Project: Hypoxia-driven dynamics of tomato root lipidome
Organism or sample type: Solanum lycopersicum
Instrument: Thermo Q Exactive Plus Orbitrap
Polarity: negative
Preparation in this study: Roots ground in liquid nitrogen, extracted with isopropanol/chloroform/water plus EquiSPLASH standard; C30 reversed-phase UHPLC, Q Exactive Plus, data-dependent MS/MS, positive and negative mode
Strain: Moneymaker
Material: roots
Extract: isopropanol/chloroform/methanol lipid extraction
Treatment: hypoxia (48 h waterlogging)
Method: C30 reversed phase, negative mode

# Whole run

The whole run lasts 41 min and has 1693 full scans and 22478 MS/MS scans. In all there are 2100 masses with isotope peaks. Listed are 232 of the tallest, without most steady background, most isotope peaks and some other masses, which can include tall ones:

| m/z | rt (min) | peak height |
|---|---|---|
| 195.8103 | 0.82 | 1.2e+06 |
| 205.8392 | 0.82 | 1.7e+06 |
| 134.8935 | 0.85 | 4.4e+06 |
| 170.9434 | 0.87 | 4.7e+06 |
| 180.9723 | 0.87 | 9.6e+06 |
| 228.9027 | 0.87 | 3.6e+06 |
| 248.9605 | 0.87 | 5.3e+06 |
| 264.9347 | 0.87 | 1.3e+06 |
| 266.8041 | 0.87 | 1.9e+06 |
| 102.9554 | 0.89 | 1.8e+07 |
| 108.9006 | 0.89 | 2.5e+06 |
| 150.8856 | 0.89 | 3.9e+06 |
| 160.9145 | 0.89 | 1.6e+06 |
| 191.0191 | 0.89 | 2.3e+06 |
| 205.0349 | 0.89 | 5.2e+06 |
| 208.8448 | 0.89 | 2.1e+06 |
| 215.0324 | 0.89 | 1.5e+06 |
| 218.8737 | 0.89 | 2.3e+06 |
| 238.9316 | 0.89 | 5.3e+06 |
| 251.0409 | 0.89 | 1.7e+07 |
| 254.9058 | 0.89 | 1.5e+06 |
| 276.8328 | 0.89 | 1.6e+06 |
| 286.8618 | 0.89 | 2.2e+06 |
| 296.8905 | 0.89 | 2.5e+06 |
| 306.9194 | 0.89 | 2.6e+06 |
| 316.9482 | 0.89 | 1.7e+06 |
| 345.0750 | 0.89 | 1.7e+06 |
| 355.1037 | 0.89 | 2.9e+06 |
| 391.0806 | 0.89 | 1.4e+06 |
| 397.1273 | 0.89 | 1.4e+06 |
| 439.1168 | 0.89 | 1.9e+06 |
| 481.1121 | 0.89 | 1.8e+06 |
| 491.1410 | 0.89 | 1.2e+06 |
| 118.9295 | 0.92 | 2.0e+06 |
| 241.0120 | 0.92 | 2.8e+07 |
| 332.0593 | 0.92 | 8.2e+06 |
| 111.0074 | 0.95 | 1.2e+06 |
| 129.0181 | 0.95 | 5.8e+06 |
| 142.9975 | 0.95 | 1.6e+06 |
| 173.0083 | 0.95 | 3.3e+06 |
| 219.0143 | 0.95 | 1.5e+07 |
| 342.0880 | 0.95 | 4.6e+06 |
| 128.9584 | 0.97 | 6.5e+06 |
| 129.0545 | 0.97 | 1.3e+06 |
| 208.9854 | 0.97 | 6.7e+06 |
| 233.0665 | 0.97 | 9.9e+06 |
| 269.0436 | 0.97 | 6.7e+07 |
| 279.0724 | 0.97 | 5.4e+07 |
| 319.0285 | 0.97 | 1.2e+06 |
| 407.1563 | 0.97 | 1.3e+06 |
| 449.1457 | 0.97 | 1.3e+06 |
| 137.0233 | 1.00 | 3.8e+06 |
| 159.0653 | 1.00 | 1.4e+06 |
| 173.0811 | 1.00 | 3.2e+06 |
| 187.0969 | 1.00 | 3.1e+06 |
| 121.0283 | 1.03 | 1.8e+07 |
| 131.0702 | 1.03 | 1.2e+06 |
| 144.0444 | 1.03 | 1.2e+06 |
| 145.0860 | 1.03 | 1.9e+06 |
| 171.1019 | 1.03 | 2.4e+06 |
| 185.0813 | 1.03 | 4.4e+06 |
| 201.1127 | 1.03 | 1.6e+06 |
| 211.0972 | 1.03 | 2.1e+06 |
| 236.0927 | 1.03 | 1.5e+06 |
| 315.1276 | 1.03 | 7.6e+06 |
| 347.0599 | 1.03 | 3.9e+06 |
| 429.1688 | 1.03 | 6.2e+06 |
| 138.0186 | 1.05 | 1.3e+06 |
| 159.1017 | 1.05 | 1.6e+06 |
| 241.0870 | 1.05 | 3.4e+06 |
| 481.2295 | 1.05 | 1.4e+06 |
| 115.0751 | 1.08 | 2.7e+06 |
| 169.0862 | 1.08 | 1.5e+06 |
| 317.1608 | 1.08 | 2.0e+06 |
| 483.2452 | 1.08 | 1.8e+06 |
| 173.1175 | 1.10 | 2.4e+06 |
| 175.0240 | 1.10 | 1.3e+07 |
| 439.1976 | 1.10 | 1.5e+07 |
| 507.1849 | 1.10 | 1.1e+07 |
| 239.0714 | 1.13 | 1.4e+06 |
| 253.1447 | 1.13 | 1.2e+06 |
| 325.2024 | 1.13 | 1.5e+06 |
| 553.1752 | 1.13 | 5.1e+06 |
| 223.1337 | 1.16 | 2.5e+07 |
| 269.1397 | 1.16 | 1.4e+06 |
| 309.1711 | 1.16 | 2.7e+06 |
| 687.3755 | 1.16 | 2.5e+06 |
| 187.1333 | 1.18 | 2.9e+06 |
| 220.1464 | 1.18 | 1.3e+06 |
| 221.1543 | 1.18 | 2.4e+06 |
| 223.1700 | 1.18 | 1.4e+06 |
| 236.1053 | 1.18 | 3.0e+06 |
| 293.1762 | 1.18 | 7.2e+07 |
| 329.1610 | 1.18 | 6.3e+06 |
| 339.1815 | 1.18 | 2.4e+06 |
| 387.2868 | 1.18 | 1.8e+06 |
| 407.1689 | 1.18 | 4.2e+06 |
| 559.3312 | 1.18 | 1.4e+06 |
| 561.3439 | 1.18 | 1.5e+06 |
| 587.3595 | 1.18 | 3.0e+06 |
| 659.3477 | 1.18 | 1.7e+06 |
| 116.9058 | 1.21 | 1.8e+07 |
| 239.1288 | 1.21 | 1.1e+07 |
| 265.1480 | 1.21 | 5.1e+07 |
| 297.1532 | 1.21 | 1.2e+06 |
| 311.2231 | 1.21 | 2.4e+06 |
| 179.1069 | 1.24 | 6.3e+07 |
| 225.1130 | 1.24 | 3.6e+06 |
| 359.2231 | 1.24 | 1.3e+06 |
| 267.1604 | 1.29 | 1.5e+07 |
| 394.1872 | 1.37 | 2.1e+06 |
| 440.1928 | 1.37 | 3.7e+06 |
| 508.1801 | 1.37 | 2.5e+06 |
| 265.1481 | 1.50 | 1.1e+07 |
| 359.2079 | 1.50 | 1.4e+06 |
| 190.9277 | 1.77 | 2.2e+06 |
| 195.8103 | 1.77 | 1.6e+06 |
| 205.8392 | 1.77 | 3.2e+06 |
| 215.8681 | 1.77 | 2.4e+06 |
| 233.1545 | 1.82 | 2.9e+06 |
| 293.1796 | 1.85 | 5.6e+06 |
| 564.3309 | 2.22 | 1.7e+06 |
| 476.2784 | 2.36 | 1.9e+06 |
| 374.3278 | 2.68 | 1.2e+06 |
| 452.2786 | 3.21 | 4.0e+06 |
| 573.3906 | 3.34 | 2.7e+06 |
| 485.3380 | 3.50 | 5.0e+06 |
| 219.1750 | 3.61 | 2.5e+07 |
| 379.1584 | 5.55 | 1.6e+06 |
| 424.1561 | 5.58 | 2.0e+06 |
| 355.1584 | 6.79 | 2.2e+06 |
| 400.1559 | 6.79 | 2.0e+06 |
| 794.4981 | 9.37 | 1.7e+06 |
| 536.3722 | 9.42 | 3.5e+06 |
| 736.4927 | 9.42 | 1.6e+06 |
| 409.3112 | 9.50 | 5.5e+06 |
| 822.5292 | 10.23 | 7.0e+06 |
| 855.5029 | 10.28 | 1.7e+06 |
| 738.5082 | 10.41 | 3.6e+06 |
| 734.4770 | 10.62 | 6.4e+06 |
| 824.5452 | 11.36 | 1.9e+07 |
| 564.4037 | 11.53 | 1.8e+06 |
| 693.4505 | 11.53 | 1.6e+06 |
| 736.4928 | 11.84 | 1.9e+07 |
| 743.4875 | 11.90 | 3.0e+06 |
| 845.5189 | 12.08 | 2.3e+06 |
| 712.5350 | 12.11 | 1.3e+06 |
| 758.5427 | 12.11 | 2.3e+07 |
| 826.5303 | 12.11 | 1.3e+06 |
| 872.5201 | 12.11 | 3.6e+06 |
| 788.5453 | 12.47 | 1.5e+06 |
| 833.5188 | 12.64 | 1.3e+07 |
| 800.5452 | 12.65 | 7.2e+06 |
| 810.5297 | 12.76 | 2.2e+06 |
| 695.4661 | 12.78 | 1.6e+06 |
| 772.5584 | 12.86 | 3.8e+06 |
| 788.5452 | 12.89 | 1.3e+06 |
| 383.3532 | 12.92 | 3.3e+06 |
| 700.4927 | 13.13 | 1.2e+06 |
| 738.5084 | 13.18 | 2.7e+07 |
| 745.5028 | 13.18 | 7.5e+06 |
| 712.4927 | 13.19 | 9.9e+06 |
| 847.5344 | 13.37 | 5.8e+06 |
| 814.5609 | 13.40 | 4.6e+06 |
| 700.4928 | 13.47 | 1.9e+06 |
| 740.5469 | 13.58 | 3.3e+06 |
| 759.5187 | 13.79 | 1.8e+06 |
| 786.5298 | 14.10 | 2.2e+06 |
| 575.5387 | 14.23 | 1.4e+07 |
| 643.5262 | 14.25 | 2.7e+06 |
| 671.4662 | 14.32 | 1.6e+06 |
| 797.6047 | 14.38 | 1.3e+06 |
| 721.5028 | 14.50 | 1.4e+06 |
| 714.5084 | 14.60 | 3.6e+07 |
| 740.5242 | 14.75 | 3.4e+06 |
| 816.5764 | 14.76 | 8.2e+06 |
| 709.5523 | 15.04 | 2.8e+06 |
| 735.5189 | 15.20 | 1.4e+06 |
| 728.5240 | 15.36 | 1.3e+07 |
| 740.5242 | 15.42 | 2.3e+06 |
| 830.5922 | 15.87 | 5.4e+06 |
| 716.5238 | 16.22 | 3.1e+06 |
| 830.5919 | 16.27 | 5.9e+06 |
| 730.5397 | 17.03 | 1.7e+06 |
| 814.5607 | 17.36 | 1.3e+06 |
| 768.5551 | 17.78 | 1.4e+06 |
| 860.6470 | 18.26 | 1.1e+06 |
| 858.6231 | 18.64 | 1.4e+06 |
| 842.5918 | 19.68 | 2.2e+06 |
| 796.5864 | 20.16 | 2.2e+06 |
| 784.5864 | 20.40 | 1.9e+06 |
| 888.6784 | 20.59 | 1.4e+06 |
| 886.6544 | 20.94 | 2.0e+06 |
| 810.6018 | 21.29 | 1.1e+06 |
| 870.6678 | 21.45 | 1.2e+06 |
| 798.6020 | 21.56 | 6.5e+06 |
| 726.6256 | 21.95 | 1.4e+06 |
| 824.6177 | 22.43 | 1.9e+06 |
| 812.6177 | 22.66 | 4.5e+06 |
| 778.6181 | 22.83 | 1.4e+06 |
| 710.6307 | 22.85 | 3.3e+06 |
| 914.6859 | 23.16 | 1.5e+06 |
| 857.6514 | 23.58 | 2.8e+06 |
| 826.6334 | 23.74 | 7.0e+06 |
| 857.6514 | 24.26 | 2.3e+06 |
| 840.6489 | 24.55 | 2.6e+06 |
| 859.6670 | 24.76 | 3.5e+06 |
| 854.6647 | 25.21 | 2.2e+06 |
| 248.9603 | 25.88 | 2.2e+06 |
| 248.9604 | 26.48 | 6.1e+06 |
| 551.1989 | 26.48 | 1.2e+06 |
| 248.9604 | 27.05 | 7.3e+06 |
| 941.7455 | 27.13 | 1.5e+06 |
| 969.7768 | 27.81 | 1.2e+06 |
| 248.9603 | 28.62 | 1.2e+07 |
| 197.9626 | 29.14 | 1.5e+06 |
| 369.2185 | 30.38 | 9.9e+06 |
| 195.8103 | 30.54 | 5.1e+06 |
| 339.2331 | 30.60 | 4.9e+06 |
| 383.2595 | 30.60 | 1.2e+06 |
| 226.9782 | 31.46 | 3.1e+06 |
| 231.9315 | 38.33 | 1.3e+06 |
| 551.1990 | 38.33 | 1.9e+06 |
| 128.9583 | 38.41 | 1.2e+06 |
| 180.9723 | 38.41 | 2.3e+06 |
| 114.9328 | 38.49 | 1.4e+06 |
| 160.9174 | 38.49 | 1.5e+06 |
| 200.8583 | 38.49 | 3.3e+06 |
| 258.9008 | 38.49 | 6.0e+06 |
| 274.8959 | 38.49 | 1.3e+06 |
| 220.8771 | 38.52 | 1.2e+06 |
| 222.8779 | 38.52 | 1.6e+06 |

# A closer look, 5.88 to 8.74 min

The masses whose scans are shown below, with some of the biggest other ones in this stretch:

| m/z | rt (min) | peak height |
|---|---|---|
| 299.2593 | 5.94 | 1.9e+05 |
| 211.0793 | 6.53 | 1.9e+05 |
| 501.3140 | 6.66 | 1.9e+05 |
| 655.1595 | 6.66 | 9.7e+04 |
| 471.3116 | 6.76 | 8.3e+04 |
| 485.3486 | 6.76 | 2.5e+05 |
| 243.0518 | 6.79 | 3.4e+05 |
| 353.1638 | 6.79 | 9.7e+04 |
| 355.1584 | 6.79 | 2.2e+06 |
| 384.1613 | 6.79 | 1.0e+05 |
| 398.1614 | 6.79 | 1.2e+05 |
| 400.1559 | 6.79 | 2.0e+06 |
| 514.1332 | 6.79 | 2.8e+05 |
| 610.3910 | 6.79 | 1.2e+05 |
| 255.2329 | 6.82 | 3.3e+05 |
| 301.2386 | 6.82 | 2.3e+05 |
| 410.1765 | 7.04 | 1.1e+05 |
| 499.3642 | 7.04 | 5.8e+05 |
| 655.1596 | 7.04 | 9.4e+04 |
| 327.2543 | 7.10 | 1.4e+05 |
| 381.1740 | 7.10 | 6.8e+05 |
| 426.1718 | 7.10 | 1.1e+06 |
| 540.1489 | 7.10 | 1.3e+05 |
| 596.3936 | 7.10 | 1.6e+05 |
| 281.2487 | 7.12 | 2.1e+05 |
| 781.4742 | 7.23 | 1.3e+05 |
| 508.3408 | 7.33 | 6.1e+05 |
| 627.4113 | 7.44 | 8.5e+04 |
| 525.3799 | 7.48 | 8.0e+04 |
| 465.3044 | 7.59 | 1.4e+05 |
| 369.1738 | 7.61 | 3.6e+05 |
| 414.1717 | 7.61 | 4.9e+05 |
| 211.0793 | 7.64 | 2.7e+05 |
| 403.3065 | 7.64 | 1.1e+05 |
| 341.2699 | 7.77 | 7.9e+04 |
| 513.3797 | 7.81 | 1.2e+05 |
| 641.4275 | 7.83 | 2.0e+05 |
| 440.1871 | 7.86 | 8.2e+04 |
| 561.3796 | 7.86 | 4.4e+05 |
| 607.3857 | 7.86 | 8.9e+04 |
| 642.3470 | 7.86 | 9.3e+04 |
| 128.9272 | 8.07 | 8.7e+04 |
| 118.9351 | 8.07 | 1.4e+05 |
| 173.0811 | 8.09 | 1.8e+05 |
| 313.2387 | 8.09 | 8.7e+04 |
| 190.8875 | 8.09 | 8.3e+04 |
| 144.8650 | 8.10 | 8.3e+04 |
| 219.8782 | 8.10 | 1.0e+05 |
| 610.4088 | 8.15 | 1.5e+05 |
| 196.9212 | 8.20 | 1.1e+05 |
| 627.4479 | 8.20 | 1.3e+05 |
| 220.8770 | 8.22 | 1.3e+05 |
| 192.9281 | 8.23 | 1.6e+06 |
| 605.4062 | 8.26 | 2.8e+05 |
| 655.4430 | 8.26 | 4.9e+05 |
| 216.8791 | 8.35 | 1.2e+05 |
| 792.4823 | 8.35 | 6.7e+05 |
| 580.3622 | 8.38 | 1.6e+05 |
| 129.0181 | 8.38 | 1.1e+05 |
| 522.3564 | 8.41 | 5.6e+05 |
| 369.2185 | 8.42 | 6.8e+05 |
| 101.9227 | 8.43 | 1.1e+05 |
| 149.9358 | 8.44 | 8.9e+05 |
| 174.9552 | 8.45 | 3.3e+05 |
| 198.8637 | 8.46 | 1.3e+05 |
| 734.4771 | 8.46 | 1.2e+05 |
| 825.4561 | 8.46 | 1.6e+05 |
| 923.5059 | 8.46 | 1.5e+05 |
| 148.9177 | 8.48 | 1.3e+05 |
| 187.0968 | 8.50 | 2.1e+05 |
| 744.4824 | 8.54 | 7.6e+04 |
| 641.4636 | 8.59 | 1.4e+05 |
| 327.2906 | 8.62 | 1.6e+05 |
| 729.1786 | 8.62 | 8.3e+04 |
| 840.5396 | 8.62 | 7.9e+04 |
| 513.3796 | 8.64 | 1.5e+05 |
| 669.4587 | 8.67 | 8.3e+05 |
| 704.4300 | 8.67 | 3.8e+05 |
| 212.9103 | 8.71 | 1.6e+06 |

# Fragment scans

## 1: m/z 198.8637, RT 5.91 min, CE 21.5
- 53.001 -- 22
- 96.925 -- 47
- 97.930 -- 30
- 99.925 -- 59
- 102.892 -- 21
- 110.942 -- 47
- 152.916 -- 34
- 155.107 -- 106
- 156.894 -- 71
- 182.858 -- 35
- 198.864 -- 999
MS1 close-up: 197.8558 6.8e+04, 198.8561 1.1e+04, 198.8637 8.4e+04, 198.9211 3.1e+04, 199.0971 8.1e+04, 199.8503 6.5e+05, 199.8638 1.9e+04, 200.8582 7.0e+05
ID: Reads as inorganic or metal-containing ion. Estimated probability 0.80. The spectrum may be mixed.

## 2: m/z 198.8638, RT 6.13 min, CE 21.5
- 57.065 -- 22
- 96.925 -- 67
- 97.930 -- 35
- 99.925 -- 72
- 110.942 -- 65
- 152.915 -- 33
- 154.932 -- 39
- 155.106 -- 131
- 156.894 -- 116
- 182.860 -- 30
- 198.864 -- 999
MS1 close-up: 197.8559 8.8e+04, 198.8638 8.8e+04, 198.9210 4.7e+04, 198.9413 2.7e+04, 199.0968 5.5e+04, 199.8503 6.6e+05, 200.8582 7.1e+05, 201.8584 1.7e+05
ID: Reads as inorganic or metal-containing ion. Estimated probability 0.80. The spectrum may be mixed.

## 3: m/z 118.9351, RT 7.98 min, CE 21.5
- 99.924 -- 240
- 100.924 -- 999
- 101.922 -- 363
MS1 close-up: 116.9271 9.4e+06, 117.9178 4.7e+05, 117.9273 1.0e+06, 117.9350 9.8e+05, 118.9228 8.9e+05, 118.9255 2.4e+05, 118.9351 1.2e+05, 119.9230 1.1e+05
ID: Reads as inorganic or metal-containing ion. This scan alone may not settle the call. Estimated probability 0.78. The spectrum may be mixed.

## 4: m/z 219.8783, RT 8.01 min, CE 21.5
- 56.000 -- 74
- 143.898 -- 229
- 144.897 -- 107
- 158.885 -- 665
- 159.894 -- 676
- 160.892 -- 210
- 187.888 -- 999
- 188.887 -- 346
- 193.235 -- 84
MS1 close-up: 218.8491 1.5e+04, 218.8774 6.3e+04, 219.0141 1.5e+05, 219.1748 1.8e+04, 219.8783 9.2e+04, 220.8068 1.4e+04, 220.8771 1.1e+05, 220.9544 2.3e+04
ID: Reads as inorganic or metal-containing ion. Estimated probability 0.80.

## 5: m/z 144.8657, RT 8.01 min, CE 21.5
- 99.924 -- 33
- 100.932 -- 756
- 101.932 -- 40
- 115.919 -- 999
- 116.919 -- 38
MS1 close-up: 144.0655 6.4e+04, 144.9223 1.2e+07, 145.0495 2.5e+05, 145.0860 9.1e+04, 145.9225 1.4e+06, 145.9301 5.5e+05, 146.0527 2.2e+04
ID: Reads as inorganic or metal-containing ion. Estimated probability 0.80. The spectrum may be mixed.

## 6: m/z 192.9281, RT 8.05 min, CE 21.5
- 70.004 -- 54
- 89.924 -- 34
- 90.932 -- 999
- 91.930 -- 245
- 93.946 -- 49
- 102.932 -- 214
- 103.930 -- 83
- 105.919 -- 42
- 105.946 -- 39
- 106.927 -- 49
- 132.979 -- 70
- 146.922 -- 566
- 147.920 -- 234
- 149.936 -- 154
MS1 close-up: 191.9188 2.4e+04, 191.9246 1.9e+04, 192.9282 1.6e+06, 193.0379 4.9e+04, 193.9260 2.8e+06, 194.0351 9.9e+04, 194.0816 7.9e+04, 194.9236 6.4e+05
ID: Reads as inorganic or metal-containing ion. Estimated probability 0.80.

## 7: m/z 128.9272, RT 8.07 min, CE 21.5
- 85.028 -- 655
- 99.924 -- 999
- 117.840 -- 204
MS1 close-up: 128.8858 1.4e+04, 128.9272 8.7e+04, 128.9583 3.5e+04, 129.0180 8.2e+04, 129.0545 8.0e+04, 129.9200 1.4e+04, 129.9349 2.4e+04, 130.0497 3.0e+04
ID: Reads as inorganic or metal-containing ion. This scan alone may not settle the call. Estimated probability 0.78. The spectrum may be mixed.

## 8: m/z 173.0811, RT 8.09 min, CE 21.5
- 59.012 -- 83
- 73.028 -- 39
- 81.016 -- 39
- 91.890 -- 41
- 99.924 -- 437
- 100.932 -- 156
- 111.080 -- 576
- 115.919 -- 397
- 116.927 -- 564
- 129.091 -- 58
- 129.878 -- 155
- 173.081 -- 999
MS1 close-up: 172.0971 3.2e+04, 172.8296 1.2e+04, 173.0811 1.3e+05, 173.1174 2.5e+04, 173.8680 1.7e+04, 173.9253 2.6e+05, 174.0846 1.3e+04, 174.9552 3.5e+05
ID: Reads as inorganic or metal-containing ion. Estimated probability 0.80.

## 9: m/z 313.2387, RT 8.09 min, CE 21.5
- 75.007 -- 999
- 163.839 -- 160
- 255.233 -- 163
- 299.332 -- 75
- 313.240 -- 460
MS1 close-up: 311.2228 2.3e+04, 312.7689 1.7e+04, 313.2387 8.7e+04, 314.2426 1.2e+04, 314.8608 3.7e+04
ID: C18H33O4-; most likely C18H34O4 as [M-H]-. No structure assigned. Much of the strong signal is not assigned to this ion.

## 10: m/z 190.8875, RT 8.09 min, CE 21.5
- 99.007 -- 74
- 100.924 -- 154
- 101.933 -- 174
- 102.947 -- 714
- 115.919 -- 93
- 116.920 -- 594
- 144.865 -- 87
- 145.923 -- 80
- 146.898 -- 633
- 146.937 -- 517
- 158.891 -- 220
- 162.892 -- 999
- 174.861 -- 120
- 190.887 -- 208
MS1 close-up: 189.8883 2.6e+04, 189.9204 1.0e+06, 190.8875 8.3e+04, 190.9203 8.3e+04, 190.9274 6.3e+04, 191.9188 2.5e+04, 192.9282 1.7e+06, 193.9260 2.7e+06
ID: Reads as inorganic or metal-containing ion. Estimated probability 0.80. The spectrum may be mixed.

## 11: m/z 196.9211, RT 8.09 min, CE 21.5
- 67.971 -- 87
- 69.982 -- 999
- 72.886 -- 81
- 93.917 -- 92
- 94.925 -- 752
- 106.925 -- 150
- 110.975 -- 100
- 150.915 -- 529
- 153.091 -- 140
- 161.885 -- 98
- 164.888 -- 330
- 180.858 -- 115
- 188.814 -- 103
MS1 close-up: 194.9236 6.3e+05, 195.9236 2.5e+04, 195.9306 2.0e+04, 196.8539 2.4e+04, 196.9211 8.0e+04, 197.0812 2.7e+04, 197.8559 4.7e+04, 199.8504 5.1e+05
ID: Reads as inorganic or metal-containing ion. Estimated probability 0.80.

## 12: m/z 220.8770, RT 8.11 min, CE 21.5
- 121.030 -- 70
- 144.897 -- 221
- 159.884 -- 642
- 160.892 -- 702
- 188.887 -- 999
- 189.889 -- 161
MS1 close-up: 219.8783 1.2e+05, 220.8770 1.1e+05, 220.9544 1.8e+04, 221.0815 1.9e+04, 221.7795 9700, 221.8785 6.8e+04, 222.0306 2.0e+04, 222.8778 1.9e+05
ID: Reads as inorganic or metal-containing ion. Estimated probability 0.80.

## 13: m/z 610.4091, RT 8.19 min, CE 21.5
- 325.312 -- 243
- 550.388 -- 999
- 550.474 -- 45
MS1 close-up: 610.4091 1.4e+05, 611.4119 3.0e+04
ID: lysophosphatidylcholine; LPC 21:0; C29H60NO7P; [M+HCOO]-.

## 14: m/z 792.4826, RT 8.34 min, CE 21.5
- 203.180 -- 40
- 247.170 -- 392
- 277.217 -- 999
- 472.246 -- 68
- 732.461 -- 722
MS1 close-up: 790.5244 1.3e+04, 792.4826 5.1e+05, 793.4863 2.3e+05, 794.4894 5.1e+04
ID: phosphatidylcholine; PC 16:4_18:3; C42H70NO8P; [M+HCOO]-. Double-bond positions are not determined.

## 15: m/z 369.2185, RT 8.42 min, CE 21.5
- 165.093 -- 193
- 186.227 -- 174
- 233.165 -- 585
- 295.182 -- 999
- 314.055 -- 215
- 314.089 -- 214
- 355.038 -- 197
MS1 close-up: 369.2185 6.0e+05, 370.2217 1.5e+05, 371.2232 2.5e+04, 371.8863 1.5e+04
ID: Best ion formula, uncertain: C22H29N2O3-. This scan alone may not settle the call. Estimated probability 0.79.

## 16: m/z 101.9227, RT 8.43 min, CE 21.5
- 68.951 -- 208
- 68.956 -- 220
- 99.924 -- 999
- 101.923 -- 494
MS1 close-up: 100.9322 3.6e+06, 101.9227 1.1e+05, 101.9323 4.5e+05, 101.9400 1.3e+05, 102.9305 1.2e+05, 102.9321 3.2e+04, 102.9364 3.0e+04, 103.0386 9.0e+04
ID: Reads as inorganic or metal-containing ion. Estimated probability 0.80. The spectrum may be mixed.

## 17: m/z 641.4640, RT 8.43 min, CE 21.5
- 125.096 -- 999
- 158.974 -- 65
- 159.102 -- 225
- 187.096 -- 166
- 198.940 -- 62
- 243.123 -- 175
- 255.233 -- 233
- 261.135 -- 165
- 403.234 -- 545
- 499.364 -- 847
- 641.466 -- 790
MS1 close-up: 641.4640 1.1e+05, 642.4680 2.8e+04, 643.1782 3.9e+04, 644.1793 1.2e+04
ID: Composition C36H65O9-; not identified further. Estimated probability 0.98. Class: Fatty Acyls.

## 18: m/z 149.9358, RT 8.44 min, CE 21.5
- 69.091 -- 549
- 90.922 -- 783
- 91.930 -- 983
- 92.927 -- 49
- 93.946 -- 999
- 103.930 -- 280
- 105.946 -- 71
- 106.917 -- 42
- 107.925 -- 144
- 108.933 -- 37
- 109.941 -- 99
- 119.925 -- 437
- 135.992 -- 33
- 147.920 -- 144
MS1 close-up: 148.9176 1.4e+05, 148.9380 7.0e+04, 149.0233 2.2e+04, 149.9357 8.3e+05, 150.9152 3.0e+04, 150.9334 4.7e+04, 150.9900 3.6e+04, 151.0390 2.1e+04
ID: Reads as inorganic or metal-containing ion. Estimated probability 0.80.

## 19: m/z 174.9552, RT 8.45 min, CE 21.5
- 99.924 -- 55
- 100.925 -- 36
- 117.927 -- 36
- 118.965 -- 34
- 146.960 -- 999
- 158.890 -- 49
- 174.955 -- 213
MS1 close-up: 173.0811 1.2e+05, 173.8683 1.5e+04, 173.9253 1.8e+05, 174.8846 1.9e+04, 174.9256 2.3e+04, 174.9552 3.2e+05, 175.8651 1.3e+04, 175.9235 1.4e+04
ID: Reads as inorganic or metal-containing ion. Estimated probability 0.80.

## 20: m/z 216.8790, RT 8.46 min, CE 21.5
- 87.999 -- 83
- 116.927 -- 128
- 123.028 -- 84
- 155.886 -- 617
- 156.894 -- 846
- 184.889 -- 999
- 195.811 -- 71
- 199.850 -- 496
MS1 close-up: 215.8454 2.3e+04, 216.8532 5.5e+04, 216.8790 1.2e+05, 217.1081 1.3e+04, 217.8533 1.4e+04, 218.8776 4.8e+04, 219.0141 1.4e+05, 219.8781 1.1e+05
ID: Reads as inorganic or metal-containing ion. Estimated probability 0.80.

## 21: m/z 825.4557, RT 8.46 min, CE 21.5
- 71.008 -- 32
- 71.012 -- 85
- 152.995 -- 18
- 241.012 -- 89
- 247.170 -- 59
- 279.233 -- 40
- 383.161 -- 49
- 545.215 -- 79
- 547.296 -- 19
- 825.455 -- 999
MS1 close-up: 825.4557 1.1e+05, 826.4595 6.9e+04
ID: Lipid: PI 16:4_18:2 (C43H71O13P, [M-H]-). Chain lengths come from the fragments; sn-positions and double-bond positions are open.

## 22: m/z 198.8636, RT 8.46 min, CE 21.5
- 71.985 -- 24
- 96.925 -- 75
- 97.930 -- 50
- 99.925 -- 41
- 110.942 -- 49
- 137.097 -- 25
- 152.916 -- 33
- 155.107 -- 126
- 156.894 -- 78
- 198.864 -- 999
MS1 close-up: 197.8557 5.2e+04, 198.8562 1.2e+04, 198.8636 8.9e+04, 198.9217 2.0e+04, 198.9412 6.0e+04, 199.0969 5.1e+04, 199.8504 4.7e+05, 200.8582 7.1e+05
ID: Reads as inorganic or metal-containing ion. Estimated probability 0.80. The spectrum may be mixed.

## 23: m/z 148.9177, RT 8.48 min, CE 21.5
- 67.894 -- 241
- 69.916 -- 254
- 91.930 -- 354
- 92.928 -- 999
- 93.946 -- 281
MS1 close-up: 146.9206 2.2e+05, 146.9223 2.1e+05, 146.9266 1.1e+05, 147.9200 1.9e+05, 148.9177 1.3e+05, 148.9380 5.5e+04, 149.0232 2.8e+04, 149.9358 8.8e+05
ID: Reads as inorganic or metal-containing ion. Estimated probability 0.65.

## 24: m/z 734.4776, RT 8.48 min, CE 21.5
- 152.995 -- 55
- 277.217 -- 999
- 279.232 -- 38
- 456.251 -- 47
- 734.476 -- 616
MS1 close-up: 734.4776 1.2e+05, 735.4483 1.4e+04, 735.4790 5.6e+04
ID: C41H69NO8P-; most likely C41H70NO8P as [M-H]-. No structure assigned. Estimated probability 0.98. Class: Glycerophospholipids.

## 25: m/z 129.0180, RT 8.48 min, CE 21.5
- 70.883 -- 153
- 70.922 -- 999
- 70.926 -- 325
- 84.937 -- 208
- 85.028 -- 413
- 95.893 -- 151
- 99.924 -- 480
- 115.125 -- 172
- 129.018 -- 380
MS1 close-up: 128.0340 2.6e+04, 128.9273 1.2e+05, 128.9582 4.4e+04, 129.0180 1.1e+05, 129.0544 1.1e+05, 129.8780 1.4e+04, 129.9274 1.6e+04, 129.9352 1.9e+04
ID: Reads as inorganic or metal-containing ion. This scan alone may not settle the call. Estimated probability 0.78. The spectrum may be mixed.

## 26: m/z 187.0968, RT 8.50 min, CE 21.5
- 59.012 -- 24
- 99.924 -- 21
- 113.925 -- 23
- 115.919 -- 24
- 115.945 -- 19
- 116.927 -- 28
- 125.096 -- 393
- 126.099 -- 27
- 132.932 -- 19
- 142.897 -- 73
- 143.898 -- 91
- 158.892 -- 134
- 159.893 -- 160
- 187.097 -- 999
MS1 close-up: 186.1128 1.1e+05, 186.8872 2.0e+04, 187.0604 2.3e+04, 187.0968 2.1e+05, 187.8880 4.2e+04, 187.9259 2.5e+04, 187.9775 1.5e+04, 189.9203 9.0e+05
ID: Reads as inorganic or metal-containing ion. This scan alone may not settle the call. Estimated probability 0.78.

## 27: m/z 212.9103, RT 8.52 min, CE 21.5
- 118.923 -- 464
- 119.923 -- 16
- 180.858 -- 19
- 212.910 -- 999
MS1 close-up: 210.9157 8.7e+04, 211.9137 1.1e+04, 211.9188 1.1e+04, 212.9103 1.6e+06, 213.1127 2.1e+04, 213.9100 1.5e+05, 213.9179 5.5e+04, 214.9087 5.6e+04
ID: Reads as inorganic or metal-containing ion. Estimated probability 0.80.

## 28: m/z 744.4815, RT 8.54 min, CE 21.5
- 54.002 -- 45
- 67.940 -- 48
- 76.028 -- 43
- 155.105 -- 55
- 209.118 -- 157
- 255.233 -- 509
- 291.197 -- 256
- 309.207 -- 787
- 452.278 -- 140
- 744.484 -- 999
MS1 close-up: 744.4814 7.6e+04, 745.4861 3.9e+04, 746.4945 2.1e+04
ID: C39H71NO10P-; most likely C39H72NO10P as [M-H]-. No structure assigned. Estimated probability 0.98. Class: Glycerophospholipids.

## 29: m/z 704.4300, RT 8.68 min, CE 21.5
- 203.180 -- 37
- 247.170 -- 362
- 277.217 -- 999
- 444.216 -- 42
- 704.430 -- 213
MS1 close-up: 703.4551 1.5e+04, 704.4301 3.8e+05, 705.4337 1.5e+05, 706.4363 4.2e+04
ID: Level 3: PE 16:4_18:3 | C39H64NO8P | [M-H]-.

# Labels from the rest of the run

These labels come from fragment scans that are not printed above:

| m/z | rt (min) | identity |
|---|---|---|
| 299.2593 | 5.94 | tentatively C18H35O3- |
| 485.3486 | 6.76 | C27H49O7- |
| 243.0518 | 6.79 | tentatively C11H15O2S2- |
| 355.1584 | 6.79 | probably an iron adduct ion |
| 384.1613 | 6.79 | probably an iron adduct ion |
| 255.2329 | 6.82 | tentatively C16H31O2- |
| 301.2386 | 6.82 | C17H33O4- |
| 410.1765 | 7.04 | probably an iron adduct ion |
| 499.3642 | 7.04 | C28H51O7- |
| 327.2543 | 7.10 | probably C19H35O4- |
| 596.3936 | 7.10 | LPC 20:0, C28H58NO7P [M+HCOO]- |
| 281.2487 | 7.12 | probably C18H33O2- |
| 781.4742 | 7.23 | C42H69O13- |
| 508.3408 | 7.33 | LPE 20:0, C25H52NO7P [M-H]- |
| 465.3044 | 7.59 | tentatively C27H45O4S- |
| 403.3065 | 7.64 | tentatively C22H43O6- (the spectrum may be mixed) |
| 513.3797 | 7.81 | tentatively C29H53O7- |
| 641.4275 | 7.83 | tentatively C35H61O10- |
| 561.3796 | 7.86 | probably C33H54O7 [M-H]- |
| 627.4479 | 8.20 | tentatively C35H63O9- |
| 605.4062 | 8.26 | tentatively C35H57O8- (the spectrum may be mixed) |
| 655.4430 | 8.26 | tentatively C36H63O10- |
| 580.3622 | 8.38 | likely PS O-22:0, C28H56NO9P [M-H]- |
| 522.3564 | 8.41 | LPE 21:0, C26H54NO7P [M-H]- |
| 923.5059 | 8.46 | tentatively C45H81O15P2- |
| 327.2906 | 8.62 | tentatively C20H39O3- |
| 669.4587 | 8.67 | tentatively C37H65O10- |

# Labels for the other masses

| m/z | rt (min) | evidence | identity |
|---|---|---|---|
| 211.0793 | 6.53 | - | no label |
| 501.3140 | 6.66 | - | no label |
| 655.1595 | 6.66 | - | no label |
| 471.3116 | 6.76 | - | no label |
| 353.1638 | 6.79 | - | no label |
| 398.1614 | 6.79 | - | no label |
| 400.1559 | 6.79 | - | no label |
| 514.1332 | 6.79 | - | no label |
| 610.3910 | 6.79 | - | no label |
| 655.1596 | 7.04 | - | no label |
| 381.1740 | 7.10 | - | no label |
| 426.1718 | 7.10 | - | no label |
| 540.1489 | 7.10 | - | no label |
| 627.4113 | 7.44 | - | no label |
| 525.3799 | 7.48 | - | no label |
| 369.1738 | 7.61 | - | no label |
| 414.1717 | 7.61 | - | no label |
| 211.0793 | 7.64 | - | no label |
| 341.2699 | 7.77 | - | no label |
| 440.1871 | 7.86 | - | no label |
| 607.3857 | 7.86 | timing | probably [M+HCOO]- of the molecule that gives 561.3796 (C33H54O7) |
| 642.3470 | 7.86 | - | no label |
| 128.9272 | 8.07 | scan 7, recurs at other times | probably an inorganic or metal-containing ion (perhaps background, or a peak's tail) |
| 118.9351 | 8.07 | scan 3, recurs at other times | probably an inorganic or metal-containing ion (perhaps background, or a peak's tail) |
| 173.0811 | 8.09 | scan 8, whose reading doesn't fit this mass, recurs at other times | no label (perhaps background, or a peak's tail) |
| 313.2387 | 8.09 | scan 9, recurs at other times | probably C18H34O4 [M-H]- (the spectrum may be mixed) (perhaps background, or a peak's tail) |
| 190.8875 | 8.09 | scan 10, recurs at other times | probably an inorganic or metal-containing ion (perhaps background, or a peak's tail) |
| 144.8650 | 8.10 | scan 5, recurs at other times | probably an inorganic or metal-containing ion (perhaps background, or a peak's tail) |
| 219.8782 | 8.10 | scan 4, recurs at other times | probably an inorganic or metal-containing ion (perhaps background, or a peak's tail) |
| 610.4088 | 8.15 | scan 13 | LPC 21:0, C29H60NO7P [M+HCOO]- |
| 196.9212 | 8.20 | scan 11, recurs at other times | probably an inorganic or metal-containing ion (perhaps background, or a peak's tail) |
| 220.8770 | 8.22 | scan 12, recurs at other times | probably an inorganic or metal-containing ion (perhaps background, or a peak's tail) |
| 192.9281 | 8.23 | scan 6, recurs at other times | probably an inorganic or metal-containing ion (perhaps background, or a peak's tail) |
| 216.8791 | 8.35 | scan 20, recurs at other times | probably an inorganic or metal-containing ion (perhaps background, or a peak's tail) |
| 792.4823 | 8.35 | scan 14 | PC 16:4_18:3, C42H70NO8P [M+HCOO]- |
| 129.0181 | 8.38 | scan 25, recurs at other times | probably an inorganic or metal-containing ion (perhaps background, or a peak's tail) |
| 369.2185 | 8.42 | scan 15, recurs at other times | tentatively C22H29N2O3- (perhaps background, or a peak's tail) |
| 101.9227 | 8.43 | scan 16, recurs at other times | probably an inorganic or metal-containing ion (perhaps background, or a peak's tail) |
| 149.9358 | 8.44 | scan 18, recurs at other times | probably an inorganic or metal-containing ion (perhaps background, or a peak's tail) |
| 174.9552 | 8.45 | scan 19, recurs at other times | probably an inorganic or metal-containing ion (perhaps background, or a peak's tail) |
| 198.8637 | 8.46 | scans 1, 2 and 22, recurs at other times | probably an inorganic or metal-containing ion (perhaps background, or a peak's tail) |
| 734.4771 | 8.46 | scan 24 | probably C41H70NO8P [M-H]- |
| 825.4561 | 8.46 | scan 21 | PI 16:4_18:2, C43H71O13P [M-H]- |
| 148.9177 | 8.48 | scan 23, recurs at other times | probably an inorganic or metal-containing ion (perhaps background, or a peak's tail) |
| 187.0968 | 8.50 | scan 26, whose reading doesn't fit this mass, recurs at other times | no label (perhaps background, or a peak's tail) |
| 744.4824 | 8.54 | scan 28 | probably C39H72NO10P [M-H]- |
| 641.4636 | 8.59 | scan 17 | C36H65O9- |
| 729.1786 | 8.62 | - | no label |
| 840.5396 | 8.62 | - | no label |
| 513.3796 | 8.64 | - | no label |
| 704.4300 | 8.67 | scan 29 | PE 16:4_18:3, C39H64NO8P [M-H]- |
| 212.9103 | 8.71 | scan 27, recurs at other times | probably an inorganic or metal-containing ion (perhaps background, or a peak's tail) |

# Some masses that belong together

- At 7.86 min, 2 masses probably come from one molecule, C33H54O7: 561.3796 [M-H]- and 607.3857 [M+HCOO]-.